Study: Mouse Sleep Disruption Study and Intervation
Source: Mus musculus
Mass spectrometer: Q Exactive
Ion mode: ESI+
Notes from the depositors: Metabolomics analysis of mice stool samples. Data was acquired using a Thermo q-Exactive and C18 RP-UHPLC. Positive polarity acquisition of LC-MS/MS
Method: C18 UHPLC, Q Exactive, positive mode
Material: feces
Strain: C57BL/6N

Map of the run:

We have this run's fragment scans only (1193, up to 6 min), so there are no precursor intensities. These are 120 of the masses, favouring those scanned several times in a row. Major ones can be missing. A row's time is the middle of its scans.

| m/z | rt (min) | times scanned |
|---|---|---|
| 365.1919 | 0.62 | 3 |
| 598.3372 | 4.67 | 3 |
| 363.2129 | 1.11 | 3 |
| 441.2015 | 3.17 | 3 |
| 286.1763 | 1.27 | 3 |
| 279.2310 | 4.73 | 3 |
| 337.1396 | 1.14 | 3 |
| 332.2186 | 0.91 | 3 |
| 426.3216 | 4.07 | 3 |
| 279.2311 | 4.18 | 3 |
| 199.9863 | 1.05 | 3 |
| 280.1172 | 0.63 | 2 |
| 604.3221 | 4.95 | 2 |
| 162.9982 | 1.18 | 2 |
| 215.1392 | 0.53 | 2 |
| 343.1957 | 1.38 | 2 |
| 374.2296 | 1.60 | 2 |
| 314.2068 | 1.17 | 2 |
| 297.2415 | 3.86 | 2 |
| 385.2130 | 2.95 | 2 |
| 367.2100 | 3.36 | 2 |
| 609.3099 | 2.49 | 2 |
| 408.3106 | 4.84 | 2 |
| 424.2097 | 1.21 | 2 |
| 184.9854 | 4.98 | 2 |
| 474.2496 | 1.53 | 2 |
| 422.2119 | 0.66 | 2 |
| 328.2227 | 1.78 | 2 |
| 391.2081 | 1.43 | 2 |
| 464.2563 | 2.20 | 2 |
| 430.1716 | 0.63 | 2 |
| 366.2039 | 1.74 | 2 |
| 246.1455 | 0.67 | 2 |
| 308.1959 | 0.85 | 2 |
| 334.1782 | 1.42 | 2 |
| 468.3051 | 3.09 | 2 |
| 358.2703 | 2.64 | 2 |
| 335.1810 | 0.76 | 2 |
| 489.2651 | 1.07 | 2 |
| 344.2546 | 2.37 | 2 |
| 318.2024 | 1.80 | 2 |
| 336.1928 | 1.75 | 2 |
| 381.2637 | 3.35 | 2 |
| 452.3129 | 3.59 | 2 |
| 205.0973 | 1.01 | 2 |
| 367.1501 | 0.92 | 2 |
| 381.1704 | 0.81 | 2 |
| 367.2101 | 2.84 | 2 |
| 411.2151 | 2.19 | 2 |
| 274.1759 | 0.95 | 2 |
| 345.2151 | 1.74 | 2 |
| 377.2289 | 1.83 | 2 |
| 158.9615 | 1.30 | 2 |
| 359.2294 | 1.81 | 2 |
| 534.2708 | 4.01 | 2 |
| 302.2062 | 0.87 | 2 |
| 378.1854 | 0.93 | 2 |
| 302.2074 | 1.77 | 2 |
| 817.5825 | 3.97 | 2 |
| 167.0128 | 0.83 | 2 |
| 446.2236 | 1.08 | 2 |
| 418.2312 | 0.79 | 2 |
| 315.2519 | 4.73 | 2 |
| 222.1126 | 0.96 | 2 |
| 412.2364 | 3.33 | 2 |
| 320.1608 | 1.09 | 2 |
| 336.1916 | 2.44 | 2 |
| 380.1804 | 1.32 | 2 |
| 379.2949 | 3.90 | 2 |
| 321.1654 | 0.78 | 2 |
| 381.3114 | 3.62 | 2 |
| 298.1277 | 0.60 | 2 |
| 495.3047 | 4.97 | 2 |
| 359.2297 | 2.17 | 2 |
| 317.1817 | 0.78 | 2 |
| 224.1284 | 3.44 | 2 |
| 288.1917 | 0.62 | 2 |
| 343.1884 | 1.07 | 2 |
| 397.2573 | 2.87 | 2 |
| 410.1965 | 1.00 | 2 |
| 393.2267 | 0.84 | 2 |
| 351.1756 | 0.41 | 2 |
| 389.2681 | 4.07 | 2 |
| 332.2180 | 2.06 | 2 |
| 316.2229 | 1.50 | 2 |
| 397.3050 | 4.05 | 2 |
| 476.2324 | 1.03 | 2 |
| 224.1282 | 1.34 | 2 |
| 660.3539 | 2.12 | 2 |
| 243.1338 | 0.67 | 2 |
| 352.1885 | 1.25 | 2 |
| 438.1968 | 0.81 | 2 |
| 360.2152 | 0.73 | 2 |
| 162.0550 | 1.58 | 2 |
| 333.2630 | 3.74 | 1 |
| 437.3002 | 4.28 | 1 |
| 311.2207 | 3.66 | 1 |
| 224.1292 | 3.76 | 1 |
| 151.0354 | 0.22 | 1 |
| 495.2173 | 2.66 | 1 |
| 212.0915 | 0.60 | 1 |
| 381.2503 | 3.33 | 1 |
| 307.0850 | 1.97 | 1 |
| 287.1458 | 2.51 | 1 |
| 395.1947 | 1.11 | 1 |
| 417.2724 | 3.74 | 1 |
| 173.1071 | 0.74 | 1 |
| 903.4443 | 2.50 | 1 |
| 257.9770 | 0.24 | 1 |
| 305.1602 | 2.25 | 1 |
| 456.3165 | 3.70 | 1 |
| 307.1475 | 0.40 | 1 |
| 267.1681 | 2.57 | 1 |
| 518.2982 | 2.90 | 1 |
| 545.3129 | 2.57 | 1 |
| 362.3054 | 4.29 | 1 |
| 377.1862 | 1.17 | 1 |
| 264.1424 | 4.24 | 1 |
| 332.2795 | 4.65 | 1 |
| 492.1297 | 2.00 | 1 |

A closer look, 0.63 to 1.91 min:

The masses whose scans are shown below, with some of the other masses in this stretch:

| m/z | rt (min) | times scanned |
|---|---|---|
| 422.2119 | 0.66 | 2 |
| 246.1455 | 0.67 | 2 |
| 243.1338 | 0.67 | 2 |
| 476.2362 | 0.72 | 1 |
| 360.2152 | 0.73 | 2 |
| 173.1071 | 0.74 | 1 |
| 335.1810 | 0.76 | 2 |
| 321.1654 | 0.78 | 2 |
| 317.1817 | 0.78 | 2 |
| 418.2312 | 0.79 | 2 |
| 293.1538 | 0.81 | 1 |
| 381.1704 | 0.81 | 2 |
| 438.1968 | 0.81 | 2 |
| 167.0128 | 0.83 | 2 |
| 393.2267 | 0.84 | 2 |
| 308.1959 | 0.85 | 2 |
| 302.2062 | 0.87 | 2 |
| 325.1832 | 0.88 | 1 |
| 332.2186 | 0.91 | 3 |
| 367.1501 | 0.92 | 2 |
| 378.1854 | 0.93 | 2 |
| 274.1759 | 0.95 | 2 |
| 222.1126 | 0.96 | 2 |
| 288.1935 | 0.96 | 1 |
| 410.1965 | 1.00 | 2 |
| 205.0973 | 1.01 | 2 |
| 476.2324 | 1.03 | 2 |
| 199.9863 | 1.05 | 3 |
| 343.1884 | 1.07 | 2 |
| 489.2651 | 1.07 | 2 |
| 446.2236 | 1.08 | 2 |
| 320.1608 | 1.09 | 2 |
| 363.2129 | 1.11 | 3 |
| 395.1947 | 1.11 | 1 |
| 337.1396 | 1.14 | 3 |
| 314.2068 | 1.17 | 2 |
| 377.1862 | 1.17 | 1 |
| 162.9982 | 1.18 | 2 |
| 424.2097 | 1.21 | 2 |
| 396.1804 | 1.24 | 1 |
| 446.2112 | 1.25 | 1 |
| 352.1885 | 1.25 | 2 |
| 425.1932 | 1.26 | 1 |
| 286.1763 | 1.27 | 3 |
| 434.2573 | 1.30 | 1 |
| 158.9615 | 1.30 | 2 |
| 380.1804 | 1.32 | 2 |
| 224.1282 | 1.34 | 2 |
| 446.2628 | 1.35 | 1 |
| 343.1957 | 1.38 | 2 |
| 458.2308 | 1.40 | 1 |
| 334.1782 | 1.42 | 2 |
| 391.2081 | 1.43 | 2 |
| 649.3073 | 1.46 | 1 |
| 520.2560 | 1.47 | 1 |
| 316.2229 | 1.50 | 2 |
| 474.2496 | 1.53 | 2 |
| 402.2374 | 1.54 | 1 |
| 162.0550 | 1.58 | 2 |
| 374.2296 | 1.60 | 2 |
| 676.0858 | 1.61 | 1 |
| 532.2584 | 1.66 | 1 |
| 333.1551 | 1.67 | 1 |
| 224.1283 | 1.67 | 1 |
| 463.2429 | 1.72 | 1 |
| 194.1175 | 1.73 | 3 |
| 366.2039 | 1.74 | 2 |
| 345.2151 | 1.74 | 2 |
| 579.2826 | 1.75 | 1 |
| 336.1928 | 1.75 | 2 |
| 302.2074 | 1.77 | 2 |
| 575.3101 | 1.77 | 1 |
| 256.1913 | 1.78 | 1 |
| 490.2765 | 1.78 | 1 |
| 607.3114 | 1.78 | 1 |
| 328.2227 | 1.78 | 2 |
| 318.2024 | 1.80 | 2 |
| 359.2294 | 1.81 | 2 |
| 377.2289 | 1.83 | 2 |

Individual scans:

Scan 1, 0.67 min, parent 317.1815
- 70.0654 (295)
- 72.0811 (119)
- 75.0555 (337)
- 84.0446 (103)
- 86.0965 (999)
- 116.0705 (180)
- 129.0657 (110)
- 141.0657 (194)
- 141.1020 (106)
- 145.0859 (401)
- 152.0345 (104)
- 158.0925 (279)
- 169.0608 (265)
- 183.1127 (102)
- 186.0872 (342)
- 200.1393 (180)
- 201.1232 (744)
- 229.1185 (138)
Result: C13H25N4O5+; most likely C13H24N4O5 as [M+H]+. No structure assigned. (p = 0.89).
Peaks: m/z 229.1185 C10H17N2O4+ (C3H8N2O lost); m/z 201.1232 C9H17N2O3+ (C4H8N2O2 lost); m/z 200.1393 C9H18N3O2+ (C4H7NO3 lost); m/z 186.0872 C7H12N3O3+ (C6H13NO2 lost); m/z 183.1127 C9H15N2O2+ (C4H10N2O3 lost); m/z 169.0608 C7H9N2O3+ (C6H16N2O2 lost); m/z 158.0925 C6H12N3O2+ (C7H13NO3 lost); m/z 152.0345 C7H6NO3+; m/z 145.0859 C7H13O3+ (C6H12N4O2 lost); m/z 141.1020 C7H13N2O+ (C6H12N2O4 lost); m/z 141.0657 C6H9N2O2+ (C7H16N2O3 lost); m/z 129.0657 C5H9N2O2+ (C8H16N2O3 lost); m/z 116.0705 C5H10NO2+; m/z 86.0965 C5H12N+; m/z 84.0446 C4H6NO+; m/z 75.0555 C2H7N2O+; m/z 72.0811 C4H10N+; m/z 70.0654 C4H8N+

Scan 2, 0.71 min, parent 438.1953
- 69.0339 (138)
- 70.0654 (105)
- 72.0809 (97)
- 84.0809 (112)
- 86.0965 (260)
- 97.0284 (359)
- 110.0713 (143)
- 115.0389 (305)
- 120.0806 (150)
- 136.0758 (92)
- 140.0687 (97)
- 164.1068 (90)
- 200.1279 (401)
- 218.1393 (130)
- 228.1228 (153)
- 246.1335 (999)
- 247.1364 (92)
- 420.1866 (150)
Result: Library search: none. Candidate ion formulas, none certain: C16H33NNaO11+ 0.09. Neutral losses: H2O to 420.1866. Low-mass fragments fit 120.0806 C8H10N+, 115.0389 C5H7O3+, 86.0965 C5H12N+, 84.0809 C5H10N+, 72.0809 C4H10N+, 70.0654 C4H8N+.

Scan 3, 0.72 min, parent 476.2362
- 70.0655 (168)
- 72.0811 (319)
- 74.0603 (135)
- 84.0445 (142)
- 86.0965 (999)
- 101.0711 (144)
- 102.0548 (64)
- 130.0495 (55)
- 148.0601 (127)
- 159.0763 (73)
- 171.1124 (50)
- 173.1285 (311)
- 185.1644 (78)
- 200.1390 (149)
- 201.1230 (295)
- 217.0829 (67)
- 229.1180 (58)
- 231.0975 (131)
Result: C19H34N5O9+; most likely C19H33N5O9 as [M+H]+. No structure assigned. A better scan would help confirm this. (p = 0.71).
Peaks: m/z 231.0975 C9H15N2O5+; m/z 229.1180 C10H17N2O4+; m/z 217.0829 C8H13N2O5+; m/z 201.1230 C9H17N2O3+; m/z 200.1390 C9H18N3O2+; m/z 185.1644 C10H21N2O+; m/z 173.1285 C8H17N2O2+; m/z 171.1124 C8H15N2O2+; m/z 159.0763 C6H11N2O3+; m/z 148.0601 C5H10NO4+; m/z 130.0495 C5H8NO3+; m/z 102.0548 C4H8NO2+; m/z 101.0711 C4H9N2O+; m/z 86.0965 C5H12N+; m/z 84.0445 C4H6NO+; m/z 74.0603 C3H8NO+; m/z 72.0811 C4H10N+; m/z 70.0655 C4H8N+

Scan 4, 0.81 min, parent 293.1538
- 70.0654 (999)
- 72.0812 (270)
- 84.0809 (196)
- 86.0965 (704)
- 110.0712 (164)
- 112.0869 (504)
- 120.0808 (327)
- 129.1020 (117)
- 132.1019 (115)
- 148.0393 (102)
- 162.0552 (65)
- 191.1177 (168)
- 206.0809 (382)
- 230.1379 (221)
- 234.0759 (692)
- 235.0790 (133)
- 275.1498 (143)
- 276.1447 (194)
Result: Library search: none. No confident formula. Low-mass fragments fit 120.0808 C8H10N+, 86.0965 C5H12N+, 84.0809 C5H10N+, 72.0812 C4H10N+, 70.0654 C4H8N+.

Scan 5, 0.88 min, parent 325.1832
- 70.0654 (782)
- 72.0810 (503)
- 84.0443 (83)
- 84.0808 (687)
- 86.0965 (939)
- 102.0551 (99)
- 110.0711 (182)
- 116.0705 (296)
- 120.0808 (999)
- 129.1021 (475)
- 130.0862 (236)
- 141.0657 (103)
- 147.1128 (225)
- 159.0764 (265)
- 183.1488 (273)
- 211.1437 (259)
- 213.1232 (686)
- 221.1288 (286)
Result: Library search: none. No confident formula. Low-mass fragments fit 141.0657 C6H9N2O2+, 120.0808 C8H10N+, 116.0705 C5H10NO2+, 102.0551 C4H8NO2+, 86.0965 C5H12N+, 84.0808 C5H10N+, 84.0443 C4H6NO+, 72.0810 C4H10N+, 70.0654 C4H8N+.

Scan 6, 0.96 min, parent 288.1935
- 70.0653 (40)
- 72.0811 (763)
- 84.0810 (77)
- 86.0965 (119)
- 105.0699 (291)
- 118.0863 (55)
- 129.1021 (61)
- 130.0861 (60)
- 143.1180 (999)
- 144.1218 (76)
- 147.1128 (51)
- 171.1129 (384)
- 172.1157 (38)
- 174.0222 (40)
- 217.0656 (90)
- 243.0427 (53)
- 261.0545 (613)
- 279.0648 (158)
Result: [M+H]+ of C13H25N3O4; a weak lead is Ala-Val-Val, CC(N)C(=O)NC(C(=O)NC(C(=O)O)C(C)C)C(C)C or something close to it. (p = 0.59).
Peaks: m/z 171.1129 C8H15N2O2+ (C5H11NO2 lost); m/z 147.1128 C6H15N2O2+ (C7H11NO2 lost); m/z 143.1180 C7H15N2O+ (C6H11NO3 lost); m/z 130.0861 C6H12NO2+ (C7H14N2O2 lost); m/z 129.1021 C6H13N2O+ (C7H13NO3 lost); m/z 118.0863 C5H12NO2+ (C8H14N2O2 lost); m/z 105.0699 C8H9+; m/z 86.0965 C5H12N+; m/z 84.0810 C5H10N+; m/z 72.0811 C4H10N+; m/z 70.0653 C4H8N+

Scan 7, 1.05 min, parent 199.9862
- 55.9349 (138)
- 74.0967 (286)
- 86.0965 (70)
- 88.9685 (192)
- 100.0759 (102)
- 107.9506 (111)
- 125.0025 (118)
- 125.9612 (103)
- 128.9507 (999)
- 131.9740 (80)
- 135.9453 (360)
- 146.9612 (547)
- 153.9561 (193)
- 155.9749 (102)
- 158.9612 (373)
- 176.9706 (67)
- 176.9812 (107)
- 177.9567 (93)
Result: Likely inorganic or metal-containing ion. (p = 0.80)

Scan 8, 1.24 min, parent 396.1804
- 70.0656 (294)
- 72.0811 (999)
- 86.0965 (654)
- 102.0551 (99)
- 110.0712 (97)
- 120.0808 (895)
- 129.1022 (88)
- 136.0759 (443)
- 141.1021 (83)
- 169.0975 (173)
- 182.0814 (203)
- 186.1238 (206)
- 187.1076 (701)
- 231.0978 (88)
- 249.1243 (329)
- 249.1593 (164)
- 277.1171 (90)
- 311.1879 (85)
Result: Best ion formula, uncertain: C15H30N3O7S+. Another ion of the same compound would help confirm this. (p = 0.50).
Peaks: m/z 277.1171 C14H17N2O4+; m/z 249.1593 C14H21N2O2+; m/z 249.1243 C13H17N2O3+; m/z 231.0978 C9H15N2O5+ (C6H15NO2S lost); m/z 187.1076 C8H15N2O3+; m/z 186.1238 C8H16N3O2+; m/z 182.0814 C9H12NO3+; m/z 169.0975 C8H13N2O2+; m/z 141.1021 C7H13N2O+; m/z 136.0759 C8H10NO+; m/z 129.1022 C6H13N2O+; m/z 120.0808 C8H10N+; m/z 110.0712 C5H8N3+; m/z 102.0551 C4H8NO2+; m/z 86.0965 C5H12N+; m/z 72.0811 C4H10N+; m/z 70.0656 C4H8N+

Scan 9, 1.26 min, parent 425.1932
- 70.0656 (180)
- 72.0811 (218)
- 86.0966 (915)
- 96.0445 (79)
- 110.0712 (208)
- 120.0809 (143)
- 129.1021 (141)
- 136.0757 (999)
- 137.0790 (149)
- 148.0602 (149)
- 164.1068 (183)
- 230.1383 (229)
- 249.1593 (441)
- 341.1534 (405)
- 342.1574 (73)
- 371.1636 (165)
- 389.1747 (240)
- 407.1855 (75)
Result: Best ion formula, uncertain: C20H29N2O8+. A better scan would help confirm this. (p = 0.69).
Peaks: m/z 249.1593 C14H21N2O2+ (C6H8O6 lost); m/z 230.1383 C11H20NO4+ (C9H9NO4 lost); m/z 164.1068 C10H14NO+; m/z 148.0602 C5H10NO4+; m/z 136.0757 C8H10NO+; m/z 129.1021 C6H13N2O+; m/z 120.0809 C8H10N+; m/z 96.0445 C5H6NO+; m/z 86.0966 C5H12N+; m/z 72.0811 C4H10N+; m/z 70.0656 C4H8N+
Candidates for C20H28N2O8 [M+H]+, with the chance of each: O=C(O)C(Cc1ccccc1)NC(=O)C1CCCN1CC(=O)C(O)C(O)C(O)CO (in silico) (0.07); O=C(O)C(Cc1ccccc1)NC(=O)C1CCCN1CC1(O)OC(CO)C(O)C1O (in silico) (0.05); something else (0.88)

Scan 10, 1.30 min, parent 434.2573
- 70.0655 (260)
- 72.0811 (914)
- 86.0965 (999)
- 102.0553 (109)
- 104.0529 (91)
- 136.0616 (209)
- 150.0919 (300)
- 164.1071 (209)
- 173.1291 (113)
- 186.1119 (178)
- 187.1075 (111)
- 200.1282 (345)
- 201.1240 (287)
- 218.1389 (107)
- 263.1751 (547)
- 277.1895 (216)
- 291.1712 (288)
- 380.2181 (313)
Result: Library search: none. No confident formula. Low-mass fragments fit 150.0919 C9H12NO+, 102.0553 C4H8NO2+, 86.0965 C5H12N+, 72.0811 C4H10N+, 70.0655 C4H8N+.

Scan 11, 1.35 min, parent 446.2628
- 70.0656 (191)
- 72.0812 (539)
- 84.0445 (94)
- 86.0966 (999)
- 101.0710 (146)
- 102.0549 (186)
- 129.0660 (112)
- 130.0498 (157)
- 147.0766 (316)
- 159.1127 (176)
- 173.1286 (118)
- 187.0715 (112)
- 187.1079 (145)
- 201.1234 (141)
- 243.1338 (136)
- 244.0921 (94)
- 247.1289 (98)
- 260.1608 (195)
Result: C19H36N5O7+; most likely C19H35N5O7 as [M+H]+. No structure assigned. A better scan would help confirm this. (p = 0.76).
Peaks: m/z 260.1608 C11H22N3O4+ (C8H14N2O3 lost); m/z 247.1289 C10H19N2O5+ (C9H17N3O2 lost); m/z 244.0921 C9H14N3O5+; m/z 243.1338 C11H19N2O4+; m/z 201.1234 C9H17N2O3+; m/z 187.1079 C8H15N2O3+; m/z 187.0715 C7H11N2O4+; m/z 173.1286 C8H17N2O2+; m/z 159.1127 C7H15N2O2+; m/z 147.0766 C5H11N2O3+; m/z 130.0498 C5H8NO3+; m/z 129.0660 C5H9N2O2+; m/z 102.0549 C4H8NO2+; m/z 101.0710 C4H9N2O+; m/z 86.0966 C5H12N+; m/z 84.0445 C4H6NO+; m/z 72.0812 C4H10N+; m/z 70.0656 C4H8N+

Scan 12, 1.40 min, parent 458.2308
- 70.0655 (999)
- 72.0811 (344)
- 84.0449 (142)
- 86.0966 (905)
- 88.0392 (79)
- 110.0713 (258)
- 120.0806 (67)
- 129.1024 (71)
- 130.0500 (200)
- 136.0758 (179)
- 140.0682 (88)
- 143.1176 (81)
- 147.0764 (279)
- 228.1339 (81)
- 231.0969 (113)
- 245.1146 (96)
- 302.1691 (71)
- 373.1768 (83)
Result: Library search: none. Candidate ion formulas, none certain: C21H36N3O6S+ 0.12. Low-mass fragments fit 130.0500 C5H8NO3+, 120.0806 C8H10N+, 88.0392 C3H6NO2+, 86.0966 C5H12N+, 84.0449 C4H6NO+, 72.0811 C4H10N+, 70.0655 C4H8N+.

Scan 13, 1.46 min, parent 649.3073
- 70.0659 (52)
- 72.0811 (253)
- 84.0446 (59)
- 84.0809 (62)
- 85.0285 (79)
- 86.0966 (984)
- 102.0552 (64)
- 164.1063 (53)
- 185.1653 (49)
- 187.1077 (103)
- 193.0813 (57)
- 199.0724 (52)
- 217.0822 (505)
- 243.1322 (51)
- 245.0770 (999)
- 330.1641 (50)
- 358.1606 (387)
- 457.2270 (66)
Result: C26H45N6O13+; most likely C26H44N6O13 as [M+H]+. No structure assigned. (p = 0.89). Likely class: Polypeptides.
Peaks: m/z 358.1606 C15H24N3O7+; m/z 193.0813 C6H13N2O5+; m/z 187.1077 C8H15N2O3+; m/z 185.1653 C10H21N2O+; m/z 164.1063 C10H14NO+; m/z 102.0552 C4H8NO2+; m/z 86.0966 C5H12N+; m/z 85.0285 C4H5O2+; m/z 84.0809 C5H10N+; m/z 84.0446 C4H6NO+; m/z 72.0811 C4H10N+; m/z 70.0659 C4H8N+

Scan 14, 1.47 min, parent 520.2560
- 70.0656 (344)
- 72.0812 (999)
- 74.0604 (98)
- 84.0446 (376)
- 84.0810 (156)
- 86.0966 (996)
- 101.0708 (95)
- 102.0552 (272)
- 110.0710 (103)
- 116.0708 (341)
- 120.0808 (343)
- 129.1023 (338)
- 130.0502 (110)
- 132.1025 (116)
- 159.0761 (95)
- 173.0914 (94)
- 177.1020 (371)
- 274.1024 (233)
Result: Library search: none. No confident formula. Low-mass fragments fit 159.0761 C6H11N2O3+, 132.1025 C6H14NO2+, 130.0502 C5H8NO3+, 120.0808 C8H10N+, 116.0708 C5H10NO2+, 102.0552 C4H8NO2+, 101.0708 C4H9N2O+, 86.0966 C5H12N+, 84.0810 C5H10N+, 84.0446 C4H6NO+, 74.0604 C3H8NO+, 72.0812 C4H10N+, 70.0656 C4H8N+.

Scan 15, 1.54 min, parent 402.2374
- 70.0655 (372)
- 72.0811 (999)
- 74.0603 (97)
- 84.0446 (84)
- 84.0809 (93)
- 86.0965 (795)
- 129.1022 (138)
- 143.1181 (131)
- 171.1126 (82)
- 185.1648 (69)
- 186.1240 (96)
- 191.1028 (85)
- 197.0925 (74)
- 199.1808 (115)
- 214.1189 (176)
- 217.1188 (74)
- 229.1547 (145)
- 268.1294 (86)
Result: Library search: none. Candidate ion formulas, none certain: C22H32N3O4+ 0.64. Top candidate: [M+H]+ of C22H31N3O4. If C22H32N3O4+: assigned product ions: 268.1294 C12H18N3O4+, 229.1547 C11H21N2O3+, 217.1188 C9H17N2O4+, 214.1189 C9H16N3O3+, 199.1808 C11H23N2O+, 197.0925 C9H13N2O3+, 191.1028 C7H15N2O4+, 186.1240 C8H16N3O2+, 185.1648 C10H21N2O+, 171.1126 C8H15N2O2+, 143.1181 C7H15N2O+, 129.1022 C6H13N2O+, 86.0965 C5H12N+, 84.0809 C5H10N+, 84.0446 C4H6NO+, 74.0603 C3H8NO+, 72.0811 C4H10N+, 70.0655 C4H8N+.

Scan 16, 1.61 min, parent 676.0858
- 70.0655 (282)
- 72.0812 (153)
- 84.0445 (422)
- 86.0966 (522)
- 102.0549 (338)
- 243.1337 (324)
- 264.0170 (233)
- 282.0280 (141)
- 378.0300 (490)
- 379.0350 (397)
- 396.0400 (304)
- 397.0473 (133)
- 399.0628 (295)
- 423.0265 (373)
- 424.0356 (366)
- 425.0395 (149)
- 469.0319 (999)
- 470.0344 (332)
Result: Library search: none. No confident formula. Low-mass fragments fit 102.0549 C4H8NO2+, 86.0966 C5H12N+, 84.0445 C4H6NO+, 72.0812 C4H10N+, 70.0655 C4H8N+.

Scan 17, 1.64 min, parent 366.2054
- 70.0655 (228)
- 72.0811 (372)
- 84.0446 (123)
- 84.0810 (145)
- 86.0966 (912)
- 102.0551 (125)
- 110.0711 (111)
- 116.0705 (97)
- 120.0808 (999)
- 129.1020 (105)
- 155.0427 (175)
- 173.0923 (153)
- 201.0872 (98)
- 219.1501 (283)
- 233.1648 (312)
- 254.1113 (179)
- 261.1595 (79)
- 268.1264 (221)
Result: The ion is C15H32N3O5S+. Another ion of the same compound would help confirm this. (p = 0.91).
Peaks: m/z 261.1595 C15H21N2O2+; m/z 233.1648 C14H21N2O+; m/z 219.1501 C13H19N2O+; m/z 201.0872 C8H13N2O4+; m/z 173.0923 C7H13N2O3+ (C8H19NO2S lost); m/z 129.1020 C6H13N2O+; m/z 120.0808 C8H10N+; m/z 116.0705 C5H10NO2+; m/z 110.0711 C5H8N3+; m/z 102.0551 C4H8NO2+; m/z 86.0966 C5H12N+; m/z 84.0810 C5H10N+; m/z 84.0446 C4H6NO+; m/z 72.0811 C4H10N+; m/z 70.0655 C4H8N+

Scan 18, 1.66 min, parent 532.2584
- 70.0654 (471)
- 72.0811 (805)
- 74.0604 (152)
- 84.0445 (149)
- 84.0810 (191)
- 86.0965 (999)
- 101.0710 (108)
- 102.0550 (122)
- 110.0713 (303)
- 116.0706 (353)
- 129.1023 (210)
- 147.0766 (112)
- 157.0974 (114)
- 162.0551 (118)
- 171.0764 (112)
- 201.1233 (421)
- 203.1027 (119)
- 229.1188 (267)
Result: C22H38N5O10+; most likely C22H37N5O10 as [M+H]+. No structure assigned. A better scan would help confirm this. (p = 0.85).
Peaks: m/z 229.1188 C10H17N2O4+; m/z 203.1027 C8H15N2O4+; m/z 201.1233 C9H17N2O3+; m/z 171.0764 C7H11N2O3+; m/z 162.0551 C9H8NO2+; m/z 157.0974 C7H13N2O2+; m/z 147.0766 C5H11N2O3+; m/z 129.1023 C6H13N2O+; m/z 116.0706 C5H10NO2+; m/z 110.0713 C5H8N3+; m/z 102.0550 C4H8NO2+; m/z 101.0710 C4H9N2O+; m/z 86.0965 C5H12N+; m/z 84.0810 C5H10N+; m/z 84.0445 C4H6NO+; m/z 74.0604 C3H8NO+; m/z 72.0811 C4H10N+; m/z 70.0654 C4H8N+

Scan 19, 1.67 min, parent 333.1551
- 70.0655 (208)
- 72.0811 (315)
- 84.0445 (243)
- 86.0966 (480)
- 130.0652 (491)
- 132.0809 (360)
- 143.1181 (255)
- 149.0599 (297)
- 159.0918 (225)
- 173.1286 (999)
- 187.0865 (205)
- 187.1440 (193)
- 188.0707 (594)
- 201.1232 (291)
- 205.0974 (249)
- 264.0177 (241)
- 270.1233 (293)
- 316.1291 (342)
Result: C16H21N4O4+; most likely C16H20N4O4 as [M+H]+. No structure assigned. (p = 0.99).
Peaks: m/z 316.1291 C16H18N3O4+ (NH3 lost); m/z 270.1233 C15H16N3O2+ (CH5NO2 lost); m/z 205.0974 C11H13N2O2+ (C5H8N2O2 lost); m/z 201.1232 C9H17N2O3+ (C7H4N2O lost); m/z 188.0707 C11H10NO2+ (C5H11N3O2 lost); m/z 187.0865 C11H11N2O+ (C5H10N2O3 lost); m/z 173.1286 C8H17N2O2+ (C8H4N2O2 lost); m/z 159.0918 C10H11N2+ (C6H10N2O4 lost); m/z 149.0599 C9H9O2+ (C7H12N4O2 lost); m/z 143.1181 C7H15N2O+ (C9H6N2O3 lost); m/z 132.0809 C9H10N+; m/z 130.0652 C9H8N+; m/z 86.0966 C5H12N+; m/z 84.0445 C4H6NO+; m/z 72.0811 C4H10N+; m/z 70.0655 C4H8N+
Candidates for C16H20N4O4 [M+H]+, with the chance of each: Glutaminyl-tryptophan, NC(=O)CCC(N)C(=O)NC(Cc1c[nH]c2ccccc12)C(=O)O (0.17); CC(NC(=O)CN)C(=O)NC(Cc1c[nH]c2ccccc12)C(=O)O (0.13); CC(N)C(=O)NCC(=O)NC(Cc1c[nH]c2ccccc12)C(=O)O (0.05); something else (0.65)

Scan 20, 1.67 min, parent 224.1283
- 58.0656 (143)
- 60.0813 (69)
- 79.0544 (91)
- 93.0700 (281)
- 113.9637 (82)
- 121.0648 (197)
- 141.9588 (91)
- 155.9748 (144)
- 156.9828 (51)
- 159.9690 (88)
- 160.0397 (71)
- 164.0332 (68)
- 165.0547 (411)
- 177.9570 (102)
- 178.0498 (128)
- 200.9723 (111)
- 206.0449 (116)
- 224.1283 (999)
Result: The ion is C12H18NO3+. (p = 0.95).
Peaks: m/z 224.1283 C12H18NO3+ (precursor); m/z 165.0547 C9H9O3+ (C3H9N lost); m/z 121.0648 C8H9O+ (C4H9NO2 lost); m/z 93.0700 C7H9+ (C5H9NO3 lost); m/z 79.0544 C6H7+ (C6H11NO3 lost); m/z 60.0813 C3H10N+ (C9H8O3 lost); m/z 58.0656 C3H8N+ (C9H10O3 lost)

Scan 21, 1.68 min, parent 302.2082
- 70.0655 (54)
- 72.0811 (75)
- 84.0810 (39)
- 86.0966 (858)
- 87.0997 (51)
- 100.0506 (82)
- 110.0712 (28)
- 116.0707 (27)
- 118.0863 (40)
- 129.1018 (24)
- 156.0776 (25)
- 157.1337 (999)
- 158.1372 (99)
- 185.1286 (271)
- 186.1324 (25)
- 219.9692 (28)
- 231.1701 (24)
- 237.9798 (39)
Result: C14H28N3O4+; most likely C14H27N3O4 as [M+H]+. No structure assigned. (p = 1.00).
Peaks: m/z 185.1286 C9H17N2O2+ (C5H11NO2 lost); m/z 157.1337 C8H17N2O+ (C6H11NO3 lost); m/z 118.0863 C5H12NO2+ (C9H16N2O2 lost); m/z 100.0506 C3H6N3O+; m/z 86.0966 C5H12N+; m/z 72.0811 C4H10N+; m/z 70.0655 C4H8N+
Candidates for C14H27N3O4 [M+H]+, with the chance of each: Ala-Ile-Val, CCC(C)C(NC(=O)C(C)N)C(=O)NC(C(=O)O)C(C)C (0.11); Ala-Leu-Val, CC(C)CC(NC(=O)C(C)N)C(=O)NC(C(=O)O)C(C)C (0.05); something else (0.84)

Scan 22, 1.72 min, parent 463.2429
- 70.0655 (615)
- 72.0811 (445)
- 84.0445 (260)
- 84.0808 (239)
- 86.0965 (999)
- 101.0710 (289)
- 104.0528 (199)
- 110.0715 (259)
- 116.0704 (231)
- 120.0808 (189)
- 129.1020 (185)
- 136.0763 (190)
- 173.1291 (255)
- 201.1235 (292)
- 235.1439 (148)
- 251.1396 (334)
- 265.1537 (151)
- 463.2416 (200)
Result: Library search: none. Candidate ion formulas, none certain: C24H35N2O7+ 0.17. Low-mass fragments fit 136.0763 C8H10NO+, 120.0808 C8H10N+, 116.0704 C5H10NO2+, 101.0710 C4H9N2O+, 86.0965 C5H12N+, 84.0808 C5H10N+, 84.0445 C4H6NO+, 72.0811 C4H10N+, 70.0655 C4H8N+.

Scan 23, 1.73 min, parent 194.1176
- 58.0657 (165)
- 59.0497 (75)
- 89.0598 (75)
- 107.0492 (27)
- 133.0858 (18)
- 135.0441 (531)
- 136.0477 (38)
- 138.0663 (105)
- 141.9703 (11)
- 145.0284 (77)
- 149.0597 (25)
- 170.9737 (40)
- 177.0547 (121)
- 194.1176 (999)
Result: The ion is C11H16NO2+. (p = 1.00).
Peaks: m/z 194.1176 C11H16NO2+ (precursor); m/z 149.0597 C9H9O2+ (C2H7N lost); m/z 135.0441 C8H7O2+ (C3H9N lost); m/z 107.0492 C7H7O+ (C4H9NO lost); m/z 59.0497 C3H7O+ (C8H9NO lost); m/z 58.0657 C3H8N+ (C8H8O2 lost)
Candidates for C11H16NO2 [M]+, with the chance of each: (4-carboxyphenyl)methyl-trimethylazanium, C[N+](C)(C)Cc1ccc(C(=O)O)cc1 (0.15); something else (0.85)

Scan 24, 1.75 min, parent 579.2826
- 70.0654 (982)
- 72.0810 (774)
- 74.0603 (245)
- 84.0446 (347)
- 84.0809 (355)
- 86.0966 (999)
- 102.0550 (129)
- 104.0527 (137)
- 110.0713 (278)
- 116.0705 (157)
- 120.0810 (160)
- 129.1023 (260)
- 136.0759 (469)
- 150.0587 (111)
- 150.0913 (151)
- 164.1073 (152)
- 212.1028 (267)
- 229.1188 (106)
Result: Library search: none. No confident formula. Low-mass fragments fit 120.0810 C8H10N+, 116.0705 C5H10NO2+, 102.0550 C4H8NO2+, 86.0966 C5H12N+, 84.0809 C5H10N+, 84.0446 C4H6NO+, 74.0603 C3H8NO+, 72.0810 C4H10N+, 70.0654 C4H8N+.

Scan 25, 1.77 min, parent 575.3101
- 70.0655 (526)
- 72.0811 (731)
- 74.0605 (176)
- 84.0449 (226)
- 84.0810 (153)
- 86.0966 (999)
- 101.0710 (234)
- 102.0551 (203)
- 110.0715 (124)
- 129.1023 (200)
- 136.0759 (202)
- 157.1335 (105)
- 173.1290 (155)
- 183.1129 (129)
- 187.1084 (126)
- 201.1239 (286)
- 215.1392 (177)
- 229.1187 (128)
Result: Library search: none. No confident formula. Low-mass fragments fit 102.0551 C4H8NO2+, 101.0710 C4H9N2O+, 86.0966 C5H12N+, 84.0810 C5H10N+, 84.0449 C4H6NO+, 74.0605 C3H8NO+, 72.0811 C4H10N+, 70.0655 C4H8N+.

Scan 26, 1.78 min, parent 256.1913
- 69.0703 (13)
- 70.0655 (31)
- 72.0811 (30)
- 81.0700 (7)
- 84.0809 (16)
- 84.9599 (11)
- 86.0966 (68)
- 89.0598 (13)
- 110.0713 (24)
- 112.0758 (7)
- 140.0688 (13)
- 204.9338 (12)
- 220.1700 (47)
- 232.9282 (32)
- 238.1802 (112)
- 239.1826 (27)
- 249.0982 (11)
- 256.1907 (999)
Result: C14H26NO3+; most likely C14H25NO3 as [M+H]+. No structure assigned. (p = 0.83).
Peaks: m/z 256.1907 C14H26NO3+ (precursor); m/z 238.1802 C14H24NO2+ (H2O lost); m/z 220.1700 C14H22NO+ (2 H2O lost); m/z 86.0966 C5H12N+ (C9H14O3 lost); m/z 84.0809 C5H10N+ (C9H16O3 lost); m/z 81.0700 C6H9+ (C8H17NO3 lost); m/z 72.0811 C4H10N+ (C10H16O3 lost); m/z 70.0655 C4H8N+ (C10H18O3 lost); m/z 69.0703 C5H9+ (C9H17NO3 lost)

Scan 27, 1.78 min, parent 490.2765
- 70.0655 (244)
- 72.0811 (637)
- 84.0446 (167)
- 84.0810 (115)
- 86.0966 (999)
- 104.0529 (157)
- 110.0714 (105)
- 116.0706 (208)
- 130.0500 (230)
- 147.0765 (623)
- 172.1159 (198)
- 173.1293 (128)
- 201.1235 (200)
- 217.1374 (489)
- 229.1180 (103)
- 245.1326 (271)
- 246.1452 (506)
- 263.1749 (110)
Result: C22H40N3O9+; most likely C22H39N3O9 as [M+H]+. No structure assigned. A better scan would help confirm this. (p = 0.81).
Peaks: m/z 263.1749 C15H23N2O2+; m/z 246.1452 C10H20N3O4+; m/z 245.1326 C19H17+; m/z 229.1180 C10H17N2O4+; m/z 201.1235 C9H17N2O3+; m/z 173.1293 C8H17N2O2+; m/z 147.0765 C5H11N2O3+; m/z 130.0500 C5H8NO3+; m/z 116.0706 C5H10NO2+; m/z 110.0714 C5H8N3+; m/z 86.0966 C5H12N+; m/z 84.0810 C5H10N+; m/z 84.0446 C4H6NO+; m/z 72.0811 C4H10N+; m/z 70.0655 C4H8N+

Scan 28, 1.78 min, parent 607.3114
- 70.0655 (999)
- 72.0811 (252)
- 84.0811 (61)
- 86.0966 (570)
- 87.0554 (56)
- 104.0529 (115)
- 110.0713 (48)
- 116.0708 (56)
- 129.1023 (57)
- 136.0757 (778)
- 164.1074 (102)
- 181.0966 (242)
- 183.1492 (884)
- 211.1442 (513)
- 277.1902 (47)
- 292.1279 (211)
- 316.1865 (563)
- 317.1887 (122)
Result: Best ion formula, uncertain: C28H43N6O9+. (p = 0.89).
Peaks: m/z 316.1865 C14H26N3O5+; m/z 277.1902 C16H25N2O2+; m/z 211.1442 C11H19N2O2+; m/z 183.1492 C10H19N2O+; m/z 181.0966 C9H13N2O2+; m/z 164.1074 C10H14NO+; m/z 136.0757 C8H10NO+; m/z 129.1023 C6H13N2O+; m/z 116.0708 C5H10NO2+; m/z 110.0713 C5H8N3+; m/z 87.0554 C3H7N2O+; m/z 86.0966 C5H12N+; m/z 84.0811 C5H10N+; m/z 72.0811 C4H10N+; m/z 70.0655 C4H8N+

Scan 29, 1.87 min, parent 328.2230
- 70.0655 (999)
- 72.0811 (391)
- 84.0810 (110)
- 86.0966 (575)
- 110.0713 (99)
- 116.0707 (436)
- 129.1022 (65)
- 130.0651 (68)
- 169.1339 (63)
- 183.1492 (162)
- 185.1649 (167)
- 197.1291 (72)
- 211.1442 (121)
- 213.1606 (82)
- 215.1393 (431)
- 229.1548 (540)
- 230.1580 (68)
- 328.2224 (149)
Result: C16H30N3O4+; most likely C16H29N3O4 as [M+H]+. No structure assigned. (p = 0.97). Likely class: Carboxylic acids and derivatives.
Peaks: m/z 328.2224 C16H30N3O4+ (precursor); m/z 229.1548 C11H21N2O3+ (C5H9NO lost); m/z 215.1393 C10H19N2O3+ (C6H11NO lost); m/z 213.1606 C11H21N2O2+ (C5H9NO2 lost); m/z 211.1442 C11H19N2O2+ (C5H11NO2 lost); m/z 197.1291 C10H17N2O2+ (C6H13NO2 lost); m/z 185.1649 C10H21N2O+ (C6H9NO3 lost); m/z 183.1492 C10H19N2O+ (C6H11NO3 lost); m/z 169.1339 C9H17N2O+ (C7H13NO3 lost); m/z 130.0651 C9H8N+; m/z 129.1022 C6H13N2O+ (C10H17NO3 lost); m/z 116.0707 C5H10NO2+; m/z 110.0713 C5H8N3+; m/z 86.0966 C5H12N+; m/z 84.0810 C5H10N+; m/z 72.0811 C4H10N+; m/z 70.0655 C4H8N+
Candidates for C16H29N3O4 [M+H]+, with the chance of each: Ile-Val-Pro, CCC(C)C(N)C(=O)NC(C(=O)N1CCCC1C(=O)O)C(C)C (0.14); Leu-Val-Pro, CC(C)CC(N)C(=O)NC(C(=O)N1CCCC1C(=O)O)C(C)C (0.06); Val-Ile-Pro, CCC(C)C(NC(=O)C(N)C(C)C)C(=O)N1CCCC1C(=O)O (0.06); something else (0.74)

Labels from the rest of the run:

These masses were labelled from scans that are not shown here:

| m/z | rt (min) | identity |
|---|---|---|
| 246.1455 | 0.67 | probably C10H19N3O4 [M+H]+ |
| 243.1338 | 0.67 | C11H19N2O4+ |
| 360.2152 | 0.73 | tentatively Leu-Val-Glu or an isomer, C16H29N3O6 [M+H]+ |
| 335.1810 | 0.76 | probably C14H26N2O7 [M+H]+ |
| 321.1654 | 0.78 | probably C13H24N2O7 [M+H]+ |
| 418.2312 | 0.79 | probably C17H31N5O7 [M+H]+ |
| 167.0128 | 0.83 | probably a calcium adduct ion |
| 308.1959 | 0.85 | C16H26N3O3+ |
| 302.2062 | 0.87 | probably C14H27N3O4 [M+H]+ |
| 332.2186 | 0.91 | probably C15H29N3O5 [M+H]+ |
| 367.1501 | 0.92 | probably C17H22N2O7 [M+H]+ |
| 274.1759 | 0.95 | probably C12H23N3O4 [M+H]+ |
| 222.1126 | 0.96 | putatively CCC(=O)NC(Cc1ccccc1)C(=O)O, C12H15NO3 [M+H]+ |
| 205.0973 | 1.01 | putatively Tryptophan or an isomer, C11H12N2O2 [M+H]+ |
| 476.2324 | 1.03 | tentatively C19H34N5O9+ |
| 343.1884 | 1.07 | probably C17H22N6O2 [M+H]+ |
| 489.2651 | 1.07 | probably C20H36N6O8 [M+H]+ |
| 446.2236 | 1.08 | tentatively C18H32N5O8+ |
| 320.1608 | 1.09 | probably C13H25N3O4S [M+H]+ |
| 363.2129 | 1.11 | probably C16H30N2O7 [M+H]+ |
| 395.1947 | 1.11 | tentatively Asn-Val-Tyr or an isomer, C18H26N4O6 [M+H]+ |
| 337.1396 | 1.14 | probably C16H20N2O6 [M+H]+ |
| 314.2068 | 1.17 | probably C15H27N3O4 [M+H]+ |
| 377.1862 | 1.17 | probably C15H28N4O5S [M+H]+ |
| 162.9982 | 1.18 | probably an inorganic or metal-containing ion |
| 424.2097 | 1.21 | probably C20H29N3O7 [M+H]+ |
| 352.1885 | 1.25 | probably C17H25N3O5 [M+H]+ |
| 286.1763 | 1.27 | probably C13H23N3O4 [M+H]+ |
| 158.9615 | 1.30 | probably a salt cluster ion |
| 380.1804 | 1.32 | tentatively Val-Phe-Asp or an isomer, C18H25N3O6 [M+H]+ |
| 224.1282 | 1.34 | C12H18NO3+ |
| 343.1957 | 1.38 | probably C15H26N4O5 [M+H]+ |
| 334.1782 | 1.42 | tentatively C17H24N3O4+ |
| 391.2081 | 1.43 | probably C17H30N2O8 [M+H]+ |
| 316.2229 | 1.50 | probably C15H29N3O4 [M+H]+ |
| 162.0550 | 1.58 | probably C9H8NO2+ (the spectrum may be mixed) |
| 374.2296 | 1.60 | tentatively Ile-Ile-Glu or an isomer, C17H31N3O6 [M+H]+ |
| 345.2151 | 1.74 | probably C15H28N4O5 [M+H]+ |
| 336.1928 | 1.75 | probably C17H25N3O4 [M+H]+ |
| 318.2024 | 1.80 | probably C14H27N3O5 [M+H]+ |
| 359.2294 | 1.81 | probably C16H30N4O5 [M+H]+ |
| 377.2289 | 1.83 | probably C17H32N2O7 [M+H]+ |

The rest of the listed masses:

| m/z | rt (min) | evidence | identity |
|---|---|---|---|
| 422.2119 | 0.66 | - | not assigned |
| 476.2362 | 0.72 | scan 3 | probably C19H33N5O9 [M+H]+ |
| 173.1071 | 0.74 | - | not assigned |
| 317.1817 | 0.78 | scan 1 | probably C13H24N4O5 [M+H]+ |
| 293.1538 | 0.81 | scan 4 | not assigned |
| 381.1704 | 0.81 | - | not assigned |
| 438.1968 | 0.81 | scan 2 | not assigned |
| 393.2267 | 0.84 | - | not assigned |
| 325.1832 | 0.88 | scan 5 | not assigned |
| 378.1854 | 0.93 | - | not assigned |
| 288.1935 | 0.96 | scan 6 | tentatively Ala-Val-Val or an isomer, C13H25N3O4 [M+H]+ |
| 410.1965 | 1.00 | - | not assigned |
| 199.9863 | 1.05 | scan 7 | probably an inorganic or metal-containing ion |
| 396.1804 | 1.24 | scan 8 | tentatively C15H30N3O7S+ |
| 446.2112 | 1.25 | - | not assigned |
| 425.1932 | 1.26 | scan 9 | tentatively C20H29N2O8+ |
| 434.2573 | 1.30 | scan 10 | not assigned |
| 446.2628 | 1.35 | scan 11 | probably C19H35N5O7 [M+H]+ |
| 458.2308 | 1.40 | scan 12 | not assigned |
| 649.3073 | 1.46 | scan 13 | probably C26H44N6O13 [M+H]+ |
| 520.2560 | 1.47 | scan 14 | not assigned |
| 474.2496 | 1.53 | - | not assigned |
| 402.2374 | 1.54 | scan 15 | not assigned |
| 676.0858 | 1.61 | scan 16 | not assigned |
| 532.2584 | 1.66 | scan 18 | probably C22H37N5O10 [M+H]+ |
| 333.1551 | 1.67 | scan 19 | probably C16H20N4O4 [M+H]+ |
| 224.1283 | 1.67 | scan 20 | C12H18NO3+ |
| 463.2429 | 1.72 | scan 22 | not assigned |
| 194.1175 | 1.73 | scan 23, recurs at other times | C11H16NO2+ (perhaps background, or a peak's tail) |
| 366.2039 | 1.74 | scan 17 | probably C15H32N3O5S+ |
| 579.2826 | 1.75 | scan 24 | not assigned |
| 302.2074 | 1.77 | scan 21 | probably C14H27N3O4 [M+H]+ |
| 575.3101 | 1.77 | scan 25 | not assigned |
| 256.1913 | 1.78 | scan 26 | probably C14H25NO3 [M+H]+ |
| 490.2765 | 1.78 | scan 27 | probably C22H39N3O9 [M+H]+ |
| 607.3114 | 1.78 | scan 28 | tentatively C28H43N6O9+ |
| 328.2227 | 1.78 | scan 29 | probably C16H29N3O4 [M+H]+ |